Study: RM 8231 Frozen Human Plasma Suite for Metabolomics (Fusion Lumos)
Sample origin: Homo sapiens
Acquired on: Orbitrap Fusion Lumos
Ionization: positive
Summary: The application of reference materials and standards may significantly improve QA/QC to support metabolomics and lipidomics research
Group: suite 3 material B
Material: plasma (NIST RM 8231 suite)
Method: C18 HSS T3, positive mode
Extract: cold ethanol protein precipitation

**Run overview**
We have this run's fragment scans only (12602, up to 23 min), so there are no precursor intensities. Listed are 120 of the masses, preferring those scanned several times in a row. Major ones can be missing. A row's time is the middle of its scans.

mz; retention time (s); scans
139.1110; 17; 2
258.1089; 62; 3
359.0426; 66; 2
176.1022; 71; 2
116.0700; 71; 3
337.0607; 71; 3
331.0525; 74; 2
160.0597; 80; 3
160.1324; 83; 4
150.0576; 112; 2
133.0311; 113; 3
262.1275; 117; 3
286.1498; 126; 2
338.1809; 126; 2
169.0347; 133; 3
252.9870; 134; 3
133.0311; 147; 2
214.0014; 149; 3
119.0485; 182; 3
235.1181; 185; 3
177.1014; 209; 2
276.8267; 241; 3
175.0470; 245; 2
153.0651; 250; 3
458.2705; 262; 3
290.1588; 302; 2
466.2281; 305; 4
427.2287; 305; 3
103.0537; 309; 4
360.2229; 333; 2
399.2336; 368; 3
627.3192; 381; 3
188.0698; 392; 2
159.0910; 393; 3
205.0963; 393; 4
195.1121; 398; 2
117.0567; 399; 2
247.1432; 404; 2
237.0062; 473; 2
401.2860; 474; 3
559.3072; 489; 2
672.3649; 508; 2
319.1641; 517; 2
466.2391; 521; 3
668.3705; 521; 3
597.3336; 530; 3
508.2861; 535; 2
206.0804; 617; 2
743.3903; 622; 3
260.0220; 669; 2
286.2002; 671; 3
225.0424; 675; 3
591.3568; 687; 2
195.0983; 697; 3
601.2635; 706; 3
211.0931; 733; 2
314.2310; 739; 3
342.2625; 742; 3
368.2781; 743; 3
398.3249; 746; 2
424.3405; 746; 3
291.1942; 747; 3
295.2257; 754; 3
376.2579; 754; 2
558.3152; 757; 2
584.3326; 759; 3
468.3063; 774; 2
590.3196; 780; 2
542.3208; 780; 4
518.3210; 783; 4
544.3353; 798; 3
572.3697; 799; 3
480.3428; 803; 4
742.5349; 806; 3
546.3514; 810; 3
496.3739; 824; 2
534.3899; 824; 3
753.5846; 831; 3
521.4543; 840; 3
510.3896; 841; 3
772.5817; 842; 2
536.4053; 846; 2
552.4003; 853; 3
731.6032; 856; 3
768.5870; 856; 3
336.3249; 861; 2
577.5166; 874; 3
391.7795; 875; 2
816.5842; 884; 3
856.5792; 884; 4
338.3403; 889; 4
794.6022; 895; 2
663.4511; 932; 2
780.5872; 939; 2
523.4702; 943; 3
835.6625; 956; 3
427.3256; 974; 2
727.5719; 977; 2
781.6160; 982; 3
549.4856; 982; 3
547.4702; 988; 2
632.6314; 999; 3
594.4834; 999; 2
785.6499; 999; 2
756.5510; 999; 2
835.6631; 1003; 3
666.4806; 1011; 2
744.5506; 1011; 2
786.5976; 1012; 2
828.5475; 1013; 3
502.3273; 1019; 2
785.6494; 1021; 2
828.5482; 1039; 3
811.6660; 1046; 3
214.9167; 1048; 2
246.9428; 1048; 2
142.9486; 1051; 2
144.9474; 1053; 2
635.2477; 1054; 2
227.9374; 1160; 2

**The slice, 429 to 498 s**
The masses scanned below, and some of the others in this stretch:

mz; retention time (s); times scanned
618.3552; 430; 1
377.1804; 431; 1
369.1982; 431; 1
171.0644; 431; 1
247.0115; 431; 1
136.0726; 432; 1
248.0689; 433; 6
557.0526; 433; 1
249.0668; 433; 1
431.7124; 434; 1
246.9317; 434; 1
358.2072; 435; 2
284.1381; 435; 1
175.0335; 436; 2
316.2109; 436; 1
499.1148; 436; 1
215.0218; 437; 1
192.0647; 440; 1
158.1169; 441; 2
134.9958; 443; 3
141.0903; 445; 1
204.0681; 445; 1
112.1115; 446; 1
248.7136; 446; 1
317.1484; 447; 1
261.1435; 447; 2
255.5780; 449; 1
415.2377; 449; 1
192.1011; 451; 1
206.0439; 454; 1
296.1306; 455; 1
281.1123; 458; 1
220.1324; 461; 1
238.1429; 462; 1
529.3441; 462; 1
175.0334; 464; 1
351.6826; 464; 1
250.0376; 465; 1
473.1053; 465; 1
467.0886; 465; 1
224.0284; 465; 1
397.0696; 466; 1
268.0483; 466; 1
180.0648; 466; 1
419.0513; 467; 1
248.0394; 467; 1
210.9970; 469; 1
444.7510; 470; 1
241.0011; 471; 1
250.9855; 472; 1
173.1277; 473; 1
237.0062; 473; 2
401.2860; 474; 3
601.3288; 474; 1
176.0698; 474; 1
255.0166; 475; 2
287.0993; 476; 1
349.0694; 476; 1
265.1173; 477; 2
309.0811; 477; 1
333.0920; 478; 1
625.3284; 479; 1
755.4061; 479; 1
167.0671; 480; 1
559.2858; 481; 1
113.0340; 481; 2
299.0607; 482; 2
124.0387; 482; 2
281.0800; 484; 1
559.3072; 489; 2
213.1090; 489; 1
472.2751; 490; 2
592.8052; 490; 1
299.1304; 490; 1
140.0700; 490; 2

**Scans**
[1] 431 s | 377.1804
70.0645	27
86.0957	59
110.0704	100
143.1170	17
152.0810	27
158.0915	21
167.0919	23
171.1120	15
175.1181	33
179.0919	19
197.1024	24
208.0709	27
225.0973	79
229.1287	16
Candidate ion formulas, none certain: C18H25N4O5+, score 0.46. Small ions: 171.1120 C8H15N2O2+, 167.0919 C7H11N4O+, 158.0915 C6H12N3O2+, 152.0810 C7H10N3O+, 143.1170 C7H15N2O+, 110.0704 C5H8N3+, 86.0957 C5H12N+, 70.0645 C4H8N+.

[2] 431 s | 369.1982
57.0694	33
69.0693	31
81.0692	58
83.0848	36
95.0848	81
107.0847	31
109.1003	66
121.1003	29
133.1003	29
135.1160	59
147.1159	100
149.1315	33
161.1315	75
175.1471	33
Candidate ion formulas, none certain: C22H29N2OS+, score 0.77. If right, neutral C22H28N2OS, [M+H]+. Assuming C22H29N2OS+: assigned ions: 175.1471 C13H19+, 161.1315 C12H17+, 149.1315 C11H17+, 147.1159 C11H15+, 135.1160 C10H15+, 133.1003 C10H13+, 121.1003 C9H13+, 109.1003 C8H13+, 107.0847 C8H11+, 95.0848 C7H11+, 83.0848 C6H11+, 81.0692 C6H9+, 69.0693 C5H9+, 57.0694 C4H9+.

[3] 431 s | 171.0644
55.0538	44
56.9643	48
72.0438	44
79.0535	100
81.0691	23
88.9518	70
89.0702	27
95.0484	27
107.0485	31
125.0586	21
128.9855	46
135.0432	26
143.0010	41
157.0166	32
Ion C8H11O4+, likely [M+H]+ of C8H10O4; structure open. Some main peaks are unassigned, so the spectrum may be mixed.

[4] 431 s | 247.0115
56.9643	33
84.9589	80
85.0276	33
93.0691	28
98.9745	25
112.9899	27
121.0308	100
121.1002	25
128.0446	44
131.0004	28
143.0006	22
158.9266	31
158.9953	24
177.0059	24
Likely calcium adduct ion: CaC7H11O7+. Confidence 0.54.

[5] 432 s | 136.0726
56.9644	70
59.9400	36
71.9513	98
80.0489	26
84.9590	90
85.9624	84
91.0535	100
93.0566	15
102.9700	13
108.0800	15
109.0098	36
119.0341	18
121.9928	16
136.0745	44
Composition C8H10NO+; not identified further.

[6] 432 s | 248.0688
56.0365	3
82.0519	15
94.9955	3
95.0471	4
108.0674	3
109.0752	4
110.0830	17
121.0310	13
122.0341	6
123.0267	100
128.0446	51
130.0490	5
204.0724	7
Likely tinidazole, CCS(=O)(=O)CCn1c([N+](=O)[O-])cnc1C (C8H13N3O4S, [M+H]+). Confidence 0.72.
Assigned peaks:
  109.0752 C6H9N2+
  121.0310 C4H9O2S+ from *CCS(=O)(=O)CC
  128.0446 C4H6N3O2+ from *n1c([N+](=O)[O-])cnc1C
Structure candidates for C8H13N3O4S [M+H]+, most likely first:
  tinidazole, CCS(=O)(=O)CCn1c([N+](=O)[O-])cnc1C 72%
  none of these 28%

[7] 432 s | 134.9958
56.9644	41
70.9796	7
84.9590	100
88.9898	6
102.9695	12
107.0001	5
Likely calcium adduct ion: CaC2H7O4+. Confidence 0.78.

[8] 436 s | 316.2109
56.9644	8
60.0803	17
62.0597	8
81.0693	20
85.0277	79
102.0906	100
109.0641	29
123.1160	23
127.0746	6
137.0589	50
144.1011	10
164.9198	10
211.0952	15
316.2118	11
Level 3: CAR 9:1;O | C16H29NO5 | [M+H]+.
Assigned peaks:
  60.0803 C3H10N+
  62.0597 C2H8NO+
  81.0693 C6H9+
  85.0277 C4H5O2+
  102.0906 C5H12NO+
  109.0641 C7H9O+
  123.1160 C9H15+
  127.0746 C7H11O2+
  137.0589 C8H9O2+
  144.1011 C7H14NO2+
  316.2118 C16H30NO5+ precursor

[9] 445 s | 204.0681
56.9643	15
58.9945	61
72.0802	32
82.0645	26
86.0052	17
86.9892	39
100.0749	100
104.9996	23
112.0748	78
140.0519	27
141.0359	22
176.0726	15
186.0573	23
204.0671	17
Composition C8H14NO3S+; not identified further. Confidence 0.99.
Assigned peaks:
  58.9945 C2H3S+
  72.0802 C4H10N+
  82.0645 C5H8N+
  86.0052 C3H4NS+
  86.9892 C3H3OS+
  100.0749 C5H10NO+
  104.9996 C3H5O2S+ (loss of C5H9NO)
  112.0748 C6H10NO+ (loss of C2H4O2S)
  140.0519 C7H10NS+ (loss of CH2O2 + H2O)
  141.0359 C7H9OS+ (loss of CH5NO2)
  176.0726 C7H14NO2S+ (loss of CO)
  186.0573 C8H12NO2S+ (loss of H2O)
  204.0671 C8H14NO3S+ precursor

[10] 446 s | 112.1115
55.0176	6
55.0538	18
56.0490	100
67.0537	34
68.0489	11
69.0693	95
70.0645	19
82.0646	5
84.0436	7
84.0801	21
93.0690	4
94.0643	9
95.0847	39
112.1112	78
Composition C7H14N+; not identified further. Confidence 0.99.
Assigned peaks:
  55.0538 C4H7+ (loss of C3H7N)
  56.0490 C3H6N+ (loss of C4H8)
  67.0537 C5H7+ (loss of C2H7N)
  68.0489 C4H6N+ (loss of C3H8)
  69.0693 C5H9+ (loss of C2H5N)
  70.0645 C4H8N+ (loss of C3H6)
  82.0646 C5H8N+ (loss of C2H6)
  84.0801 C5H10N+ (loss of C2H4)
  95.0847 C7H11+ (loss of NH3)
  112.1112 C7H14N+ precursor

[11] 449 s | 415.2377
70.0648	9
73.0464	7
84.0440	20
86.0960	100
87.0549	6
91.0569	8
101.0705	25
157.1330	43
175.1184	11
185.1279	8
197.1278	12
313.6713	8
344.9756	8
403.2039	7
Small ions: 101.0705 C4H9N2O+, 87.0549 C3H7N2O+, 86.0960 C5H12N+, 84.0440 C4H6NO+, 70.0648 C4H8N+.

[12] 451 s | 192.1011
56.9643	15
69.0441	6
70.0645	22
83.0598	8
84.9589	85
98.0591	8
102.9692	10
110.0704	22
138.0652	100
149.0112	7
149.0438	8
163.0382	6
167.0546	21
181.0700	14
Small ions: 138.0652 C6H8N3O+, 98.0591 C5H8NO+, 83.0598 C4H7N2+, 70.0645 C4H8N+, 69.0441 C3H5N2+.

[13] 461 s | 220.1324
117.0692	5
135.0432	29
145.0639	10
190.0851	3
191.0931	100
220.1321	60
Composition C13H18NO2+; not identified further. Confidence 1.00.
Assigned peaks:
  117.0692 C9H9+
  135.0432 C8H7O2+ (loss of C5H11N)
  145.0639 C10H9O+ (loss of C3H9NO)
  191.0931 C11H13NO2+•
  220.1321 C13H18NO2+ precursor

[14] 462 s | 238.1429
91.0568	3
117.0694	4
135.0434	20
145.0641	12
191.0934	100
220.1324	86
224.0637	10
Ion C13H20NO3+, likely [M+H]+ of C13H19NO3; structure open. Confidence 1.00. Likely class: Benzodioxoles.
Assigned peaks:
  135.0434 C8H7O2+
  145.0641 C10H9O+
  191.0934 C11H13NO2+•
  220.1324 C13H18NO2+ (loss of H2O)
Structure candidates for C13H19NO3 [M+H]+, most likely first:
  1-(1,3-benzodioxol-5-yl)-2-(ethylamino)butan-1-ol, CCNC(CC)C(O)c1ccc2c(c1)OCO2 (in silico) 17%
  none of these 83%

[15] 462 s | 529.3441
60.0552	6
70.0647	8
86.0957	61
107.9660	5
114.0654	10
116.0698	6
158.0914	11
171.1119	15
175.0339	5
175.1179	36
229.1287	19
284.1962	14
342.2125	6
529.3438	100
Ion C23H45N8O6+, likely [M+H]+ of C23H44N8O6; structure open. Confidence 0.92.
Assigned peaks:
  70.0647 C4H8N+
  86.0957 C5H12N+
  114.0654 C4H8N3O+
  116.0698 C5H10NO2+
  158.0914 C6H12N3O2+
  171.1119 C8H15N2O2+
  175.0339 C5H7N2O5+
  175.1179 C6H15N4O2+
  229.1287 C9H17N4O3+
  529.3438 C23H45N8O6+ precursor

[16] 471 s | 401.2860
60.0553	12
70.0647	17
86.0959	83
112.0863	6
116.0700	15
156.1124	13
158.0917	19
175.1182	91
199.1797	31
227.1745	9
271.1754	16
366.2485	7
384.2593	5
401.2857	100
[M+H]+ of C18H36N6O4: isoleucylleucylarginine, CCC(C)C(N)C(=O)NC(CC(C)C)C(=O)NC(CCCN=C(N)N)C(=O)O, or an isomer much like it. Confidence 0.98.
Assigned peaks:
  70.0647 C4H8N+
  86.0959 C5H12N+
  112.0863 C5H10N3+
  116.0700 C5H10NO2+
  156.1124 C7H14N3O+
  158.0917 C6H12N3O2+
  175.1182 C6H15N4O2+
  199.1797 C11H23N2O+
  227.1745 C12H23N2O2+
  401.2857 C18H37N6O4+ precursor

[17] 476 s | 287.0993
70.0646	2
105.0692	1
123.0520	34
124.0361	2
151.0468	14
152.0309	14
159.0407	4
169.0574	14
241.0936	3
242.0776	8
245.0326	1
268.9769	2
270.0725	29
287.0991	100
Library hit: Phenylacetylglutamine; C13H16N2O4; [M+Na]+; NC(=O)CCC(NC(=O)Cc1ccccc1)C(=O)O.
Assigned peaks:
  123.0520 C4H8N2NaO+
  151.0468 C5H8N2NaO2+
  152.0309 C5H7NNaO3+
  169.0574 C5H10N2NaO3+
  270.0725 C13H13NNaO4+ (loss of NH3)
  287.0991 C13H16N2NaO4+ precursor

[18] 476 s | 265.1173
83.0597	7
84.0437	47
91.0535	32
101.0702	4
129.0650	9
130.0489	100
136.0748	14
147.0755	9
Comes out with scan 17, and together they fit one molecule, C13H16N2O4, as [M+Na]+ there and [M+H]+ here. Neutral formula C13H16N2O4 ([M+H]+); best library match Phenylacetylglutamine, SMILES NC(=O)CCC(NC(=O)Cc1ccccc1)C(=O)O.
Assigned peaks:
  83.0597 C4H7N2+
  84.0437 C4H6NO+
  91.0535 C7H7+ benzyl/tropylium
  101.0702 C4H9N2O+
  129.0650 C5H9N2O2+
  130.0489 C5H8NO3+ from *C(CCC(N)=O)C(=O)O
  136.0748 C8H10NO+ from *NC(=O)Cc1ccccc1
  147.0755 C5H11N2O3+ from *NC(CCC(N)=O)C(=O)O

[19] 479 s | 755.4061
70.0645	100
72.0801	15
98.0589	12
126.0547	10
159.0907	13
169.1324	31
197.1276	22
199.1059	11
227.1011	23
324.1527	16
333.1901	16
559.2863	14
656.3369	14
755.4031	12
Ion C37H55N8O9+, likely [M+H]+ of C37H54N8O9; structure open. Confidence 0.97. Likely class: Polypeptides.
Assigned peaks:
  70.0645 C4H8N+
  72.0801 C4H10N+
  98.0589 C5H8NO+
  126.0547 C6H8NO2+
  159.0907 C10H11N2+
  169.1324 C9H17N2O+
  197.1276 C10H17N2O2+
  199.1059 C9H15N2O3+
  227.1011 C10H15N2O4+
  324.1527 C15H22N3O5+
  333.1901 C17H25N4O3+
  755.4031 C37H55N8O9+ precursor

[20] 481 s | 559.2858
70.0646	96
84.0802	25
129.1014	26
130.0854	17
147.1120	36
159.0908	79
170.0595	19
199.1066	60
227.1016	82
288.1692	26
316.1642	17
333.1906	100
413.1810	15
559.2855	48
Ion C27H39N6O7+, likely [M+H]+ of C27H38N6O7; structure open. Confidence 1.00.
Assigned peaks:
  70.0646 C4H8N+
  84.0802 C5H10N+
  129.1014 C6H13N2O+
  130.0854 C6H12NO2+
  147.1120 C6H15N2O2+
  159.0908 C10H11N2+
  170.0595 C11H8NO+
  199.1066 C9H15N2O3+
  288.1692 C16H22N3O2+
  559.2855 C27H39N6O7+ precursor
Structure candidates for C27H38N6O7 [M+H]+, most likely first:
  NCCCCC(NC(=O)C(Cc1c[nH]c2ccccc12)NC(=O)C(CCC(=O)O)NC(=O)C1CCCN1)C(=O)O (in silico) 15%
  none of these 85%

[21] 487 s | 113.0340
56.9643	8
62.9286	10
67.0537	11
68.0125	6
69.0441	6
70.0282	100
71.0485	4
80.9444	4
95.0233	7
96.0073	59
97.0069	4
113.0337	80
[M+H]+ of C4H4N2O2; best candidate, uncertain: Uracil, O=c1cc[nH]c(=O)[nH]1. Confidence 0.61.
Assigned peaks:
  68.0125 C3H2NO+ (loss of CH3NO)
  69.0441 C3H5N2+ (loss of CO2)
  70.0282 C3H4NO+ (loss of HNCO)
  95.0233 C4H3N2O+ (loss of H2O)
  96.0073 C4H2NO2+ (loss of NH3)
  113.0337 C4H5N2O2+ precursor
Structure candidates for C4H4N2O2 [M+H]+, most likely first:
  Uracil, O=c1cc[nH]c(=O)[nH]1 61%
  none of these 39%

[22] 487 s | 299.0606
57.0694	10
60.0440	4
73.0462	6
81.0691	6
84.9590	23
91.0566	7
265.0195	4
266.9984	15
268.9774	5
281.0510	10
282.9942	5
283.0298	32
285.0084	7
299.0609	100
Small ions: 81.0691 C6H9+, 60.0440 C2H6NO+, 57.0694 C4H9+.

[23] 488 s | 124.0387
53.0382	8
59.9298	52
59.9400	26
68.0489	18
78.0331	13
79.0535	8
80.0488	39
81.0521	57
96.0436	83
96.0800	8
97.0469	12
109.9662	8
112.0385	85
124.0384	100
Ion C6H6NO2+, likely [M+H]+ of C6H5NO2; structure open. Confidence 0.72.
Assigned peaks:
  53.0382 C4H5+ (loss of C2HNO2)
  68.0489 C4H6N+ (loss of C2O2)
  78.0331 C5H4N+ (loss of CH2O2)
  80.0488 C5H6N+ (loss of CO2)
  96.0436 C5H6NO+ (loss of CO)
  124.0384 C6H6NO2+ precursor
Structure candidates for C6H5NO2 [M+H]+, most likely first:
  nicotinic acid, O=C(O)c1cccnc1 22%
  5-hydroxypyridine-2-carbaldehyde, O=Cc1ccc(O)cn1 11%
  none of these 67%

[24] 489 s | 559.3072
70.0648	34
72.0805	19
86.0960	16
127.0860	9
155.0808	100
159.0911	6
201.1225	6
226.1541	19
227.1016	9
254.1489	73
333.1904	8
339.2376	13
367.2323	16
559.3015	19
Ion C24H43N6O9+, likely [M+H]+ of C24H42N6O9; structure open. Confidence 0.91. Likely class: Polypeptides. This scan alone may not settle the call.
Assigned peaks:
  70.0648 C4H8N+
  72.0805 C4H10N+
  86.0960 C5H12N+
  127.0860 C6H11N2O+
  155.0808 C7H11N2O2+
  159.0911 C10H11N2+
  201.1225 C9H17N2O3+
  226.1541 C11H20N3O2+
  254.1489 C12H20N3O3+
  333.1904 C17H25N4O3+
  559.3015 C24H43N6O9+ precursor
Structure candidates for C24H42N6O9 [M+H]+, most likely first:
  CC(C)CC(NC(=O)C(NC(=O)CNC(=O)C1CCCN1)C(C)C)C(=O)NC(CO)C(=O)NC(CO)C(=O)O 21%
  CCC(C)C(NC(=O)C(NC(=O)CNC(=O)C1CCCN1)C(C)C)C(=O)NC(CO)C(=O)NC(CO)C(=O)O (in silico) 3%
  none of these 76%

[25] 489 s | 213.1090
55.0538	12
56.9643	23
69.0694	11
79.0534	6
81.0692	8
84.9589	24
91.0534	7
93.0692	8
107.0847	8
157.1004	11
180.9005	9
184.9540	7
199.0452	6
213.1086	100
Small ions: 69.0694 C5H9+, 55.0538 C4H7+.

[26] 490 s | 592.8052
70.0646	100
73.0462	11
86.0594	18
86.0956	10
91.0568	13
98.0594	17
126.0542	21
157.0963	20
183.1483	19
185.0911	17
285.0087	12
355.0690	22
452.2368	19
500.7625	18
Small ions: 157.0963 C7H13N2O2+, 126.0542 C6H8NO2+, 98.0594 C5H8NO+, 86.0956 C5H12N+, 86.0594 C4H8NO+, 70.0646 C4H8N+.

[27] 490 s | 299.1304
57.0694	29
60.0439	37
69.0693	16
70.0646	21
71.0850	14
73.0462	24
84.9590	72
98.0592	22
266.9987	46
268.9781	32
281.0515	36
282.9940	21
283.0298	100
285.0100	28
Small ions: 98.0592 C5H8NO+, 71.0850 C5H11+, 70.0646 C4H8N+, 69.0693 C5H9+, 60.0439 C2H6NO+, 57.0694 C4H9+.

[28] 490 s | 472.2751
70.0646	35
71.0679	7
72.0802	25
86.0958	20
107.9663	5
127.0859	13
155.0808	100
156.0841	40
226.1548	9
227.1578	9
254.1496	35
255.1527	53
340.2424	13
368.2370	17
Ion C21H38N5O7+, likely [M+H]+ of C21H37N5O7; structure open. Confidence 0.97.
Assigned peaks:
  70.0646 C4H8N+
  72.0802 C4H10N+
  86.0958 C5H12N+
  127.0859 C6H11N2O+
  155.0808 C7H11N2O2+
  254.1496 C14H22O4+•
  255.1527 C9H23N2O6+
  340.2424 C14H34N3O6+
  368.2370 C15H34N3O7+

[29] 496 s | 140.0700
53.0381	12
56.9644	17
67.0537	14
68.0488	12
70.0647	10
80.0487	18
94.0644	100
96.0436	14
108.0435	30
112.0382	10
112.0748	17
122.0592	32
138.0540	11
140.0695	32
Composition C7H10NO2+; not identified further. Confidence 1.00.
Assigned peaks:
  53.0381 C4H5+ (loss of C3H5NO2)
  67.0537 C5H7+ (loss of C2H3NO2)
  68.0488 C4H6N+ (loss of C3H4O2)
  70.0647 C4H8N+ (loss of C3H2O2)
  80.0487 C5H6N+ (loss of C2H4O2)
  94.0644 C6H8N+ (loss of CH2O2)
  96.0436 C5H6NO+ (loss of C2H4O)
  108.0435 C6H6NO+ (loss of CH4O)
  112.0382 C5H6NO2+ (loss of C2H4)
  112.0748 C6H10NO+ (loss of CO)
  122.0592 C7H8NO+ (loss of H2O)
  140.0695 C7H10NO2+ precursor
Structure candidates, most likely first:
  deferiprone, Cc1c(O)c(=O)ccn1C as [M+H]+ 7%
  5-(hydroxymethyl)-1-methylpyrrole-2-carbaldehyde, Cn1c(C=O)ccc1CO as [M+H]+ 6%
  1,4-dimethylpyridin-1-ium-2,3-diol, Cc1cc[n+](C)c(O)c1O as [M+H]+ 3%
  none of these 84%

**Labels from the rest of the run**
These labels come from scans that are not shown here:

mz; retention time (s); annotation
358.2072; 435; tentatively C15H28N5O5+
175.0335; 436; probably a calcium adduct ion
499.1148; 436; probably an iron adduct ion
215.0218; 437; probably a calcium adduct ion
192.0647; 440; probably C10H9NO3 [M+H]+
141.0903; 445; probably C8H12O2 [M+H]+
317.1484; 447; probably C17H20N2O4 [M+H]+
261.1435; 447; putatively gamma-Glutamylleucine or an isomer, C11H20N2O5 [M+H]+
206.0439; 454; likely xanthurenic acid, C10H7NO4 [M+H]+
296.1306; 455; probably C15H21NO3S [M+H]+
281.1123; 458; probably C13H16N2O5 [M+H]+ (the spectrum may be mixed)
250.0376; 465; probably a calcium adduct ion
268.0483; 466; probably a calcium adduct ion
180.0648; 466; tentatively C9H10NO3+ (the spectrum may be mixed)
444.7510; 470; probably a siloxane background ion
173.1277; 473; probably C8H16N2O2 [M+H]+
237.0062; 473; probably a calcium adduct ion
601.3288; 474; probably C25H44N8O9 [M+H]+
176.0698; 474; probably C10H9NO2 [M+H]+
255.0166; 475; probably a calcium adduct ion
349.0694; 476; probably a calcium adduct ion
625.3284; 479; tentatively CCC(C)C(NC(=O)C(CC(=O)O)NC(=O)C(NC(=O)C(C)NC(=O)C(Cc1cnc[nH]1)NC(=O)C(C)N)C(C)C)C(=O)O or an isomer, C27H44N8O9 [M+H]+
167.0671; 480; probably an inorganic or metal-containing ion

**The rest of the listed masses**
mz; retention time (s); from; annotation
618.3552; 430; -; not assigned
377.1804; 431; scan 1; not assigned
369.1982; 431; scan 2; not assigned
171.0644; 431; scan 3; probably C8H10O4 [M+H]+ (the spectrum may be mixed)
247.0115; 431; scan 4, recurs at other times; probably a calcium adduct ion (perhaps background, or a peak's tail)
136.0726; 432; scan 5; probably C8H10NO+
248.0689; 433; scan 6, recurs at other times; likely tinidazole, C8H13N3O4S [M+H]+ (perhaps background, or a peak's tail)
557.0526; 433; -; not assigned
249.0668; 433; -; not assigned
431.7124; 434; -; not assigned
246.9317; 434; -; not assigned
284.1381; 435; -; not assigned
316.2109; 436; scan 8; CAR 9:1;O, C16H29NO5 [M+H]+
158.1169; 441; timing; probably [M+NH4]+ of the molecule that gives 141.0903 (C8H12O2)
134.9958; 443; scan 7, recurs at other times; probably a calcium adduct ion (perhaps background, or a peak's tail)
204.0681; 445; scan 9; C8H14NO3S+
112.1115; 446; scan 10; C7H14N+
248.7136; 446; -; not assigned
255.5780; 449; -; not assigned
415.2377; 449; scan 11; not assigned
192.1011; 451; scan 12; not assigned
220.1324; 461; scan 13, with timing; probably [M+H-H2O]+ of the molecule that gives 238.1429 (C13H19NO3)
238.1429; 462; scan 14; probably C13H19NO3 [M+H]+
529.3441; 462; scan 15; probably C23H44N8O6 [M+H]+
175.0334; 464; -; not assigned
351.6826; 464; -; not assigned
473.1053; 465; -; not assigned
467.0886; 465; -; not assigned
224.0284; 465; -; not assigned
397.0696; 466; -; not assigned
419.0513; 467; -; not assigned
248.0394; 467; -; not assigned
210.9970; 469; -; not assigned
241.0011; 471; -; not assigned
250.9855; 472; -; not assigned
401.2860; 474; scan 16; isoleucylleucylarginine or an isomer, C18H36N6O4 [M+H]+
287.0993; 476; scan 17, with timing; probably [M+Na]+ of the molecule that gives 265.1173 (putatively Phenylacetylglutamine)
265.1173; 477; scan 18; putatively Phenylacetylglutamine, C13H16N2O4 [M+H]+
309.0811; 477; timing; probably [M+2Na-H]+ of the molecule that gives 265.1173 (putatively Phenylacetylglutamine)
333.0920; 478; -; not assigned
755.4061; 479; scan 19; probably C37H54N8O9 [M+H]+
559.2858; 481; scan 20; probably C27H38N6O7 [M+H]+
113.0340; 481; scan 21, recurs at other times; tentatively Uracil, C4H4N2O2 [M+H]+ (perhaps background, or a peak's tail)
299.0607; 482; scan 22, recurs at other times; not assigned (perhaps background, or a peak's tail)
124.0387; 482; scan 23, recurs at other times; probably C6H5NO2 [M+H]+ (perhaps background, or a peak's tail)
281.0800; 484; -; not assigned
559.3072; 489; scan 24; probably C24H42N6O9 [M+H]+
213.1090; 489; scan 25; not assigned
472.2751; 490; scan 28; probably C21H37N5O7 [M+H]+
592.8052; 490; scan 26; not assigned
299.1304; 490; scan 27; not assigned
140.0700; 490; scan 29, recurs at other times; C7H10NO2+ (perhaps background, or a peak's tail)

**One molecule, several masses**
- At 445 s, 2 masses probably come from one molecule, C8H12O2: 141.0903 [M+H]+ and 158.1169 [M+NH4]+.
- At 462 s, 2 masses probably come from one molecule, C13H19NO3: 238.1429 [M+H]+ and 220.1324 [M+H-H2O]+.
- At 477 s, 3 masses probably come from one molecule, putatively Phenylacetylglutamine (C13H16N2O4): 265.1173 [M+H]+, 287.0993 [M+Na]+ and 309.0811 [M+2Na-H]+.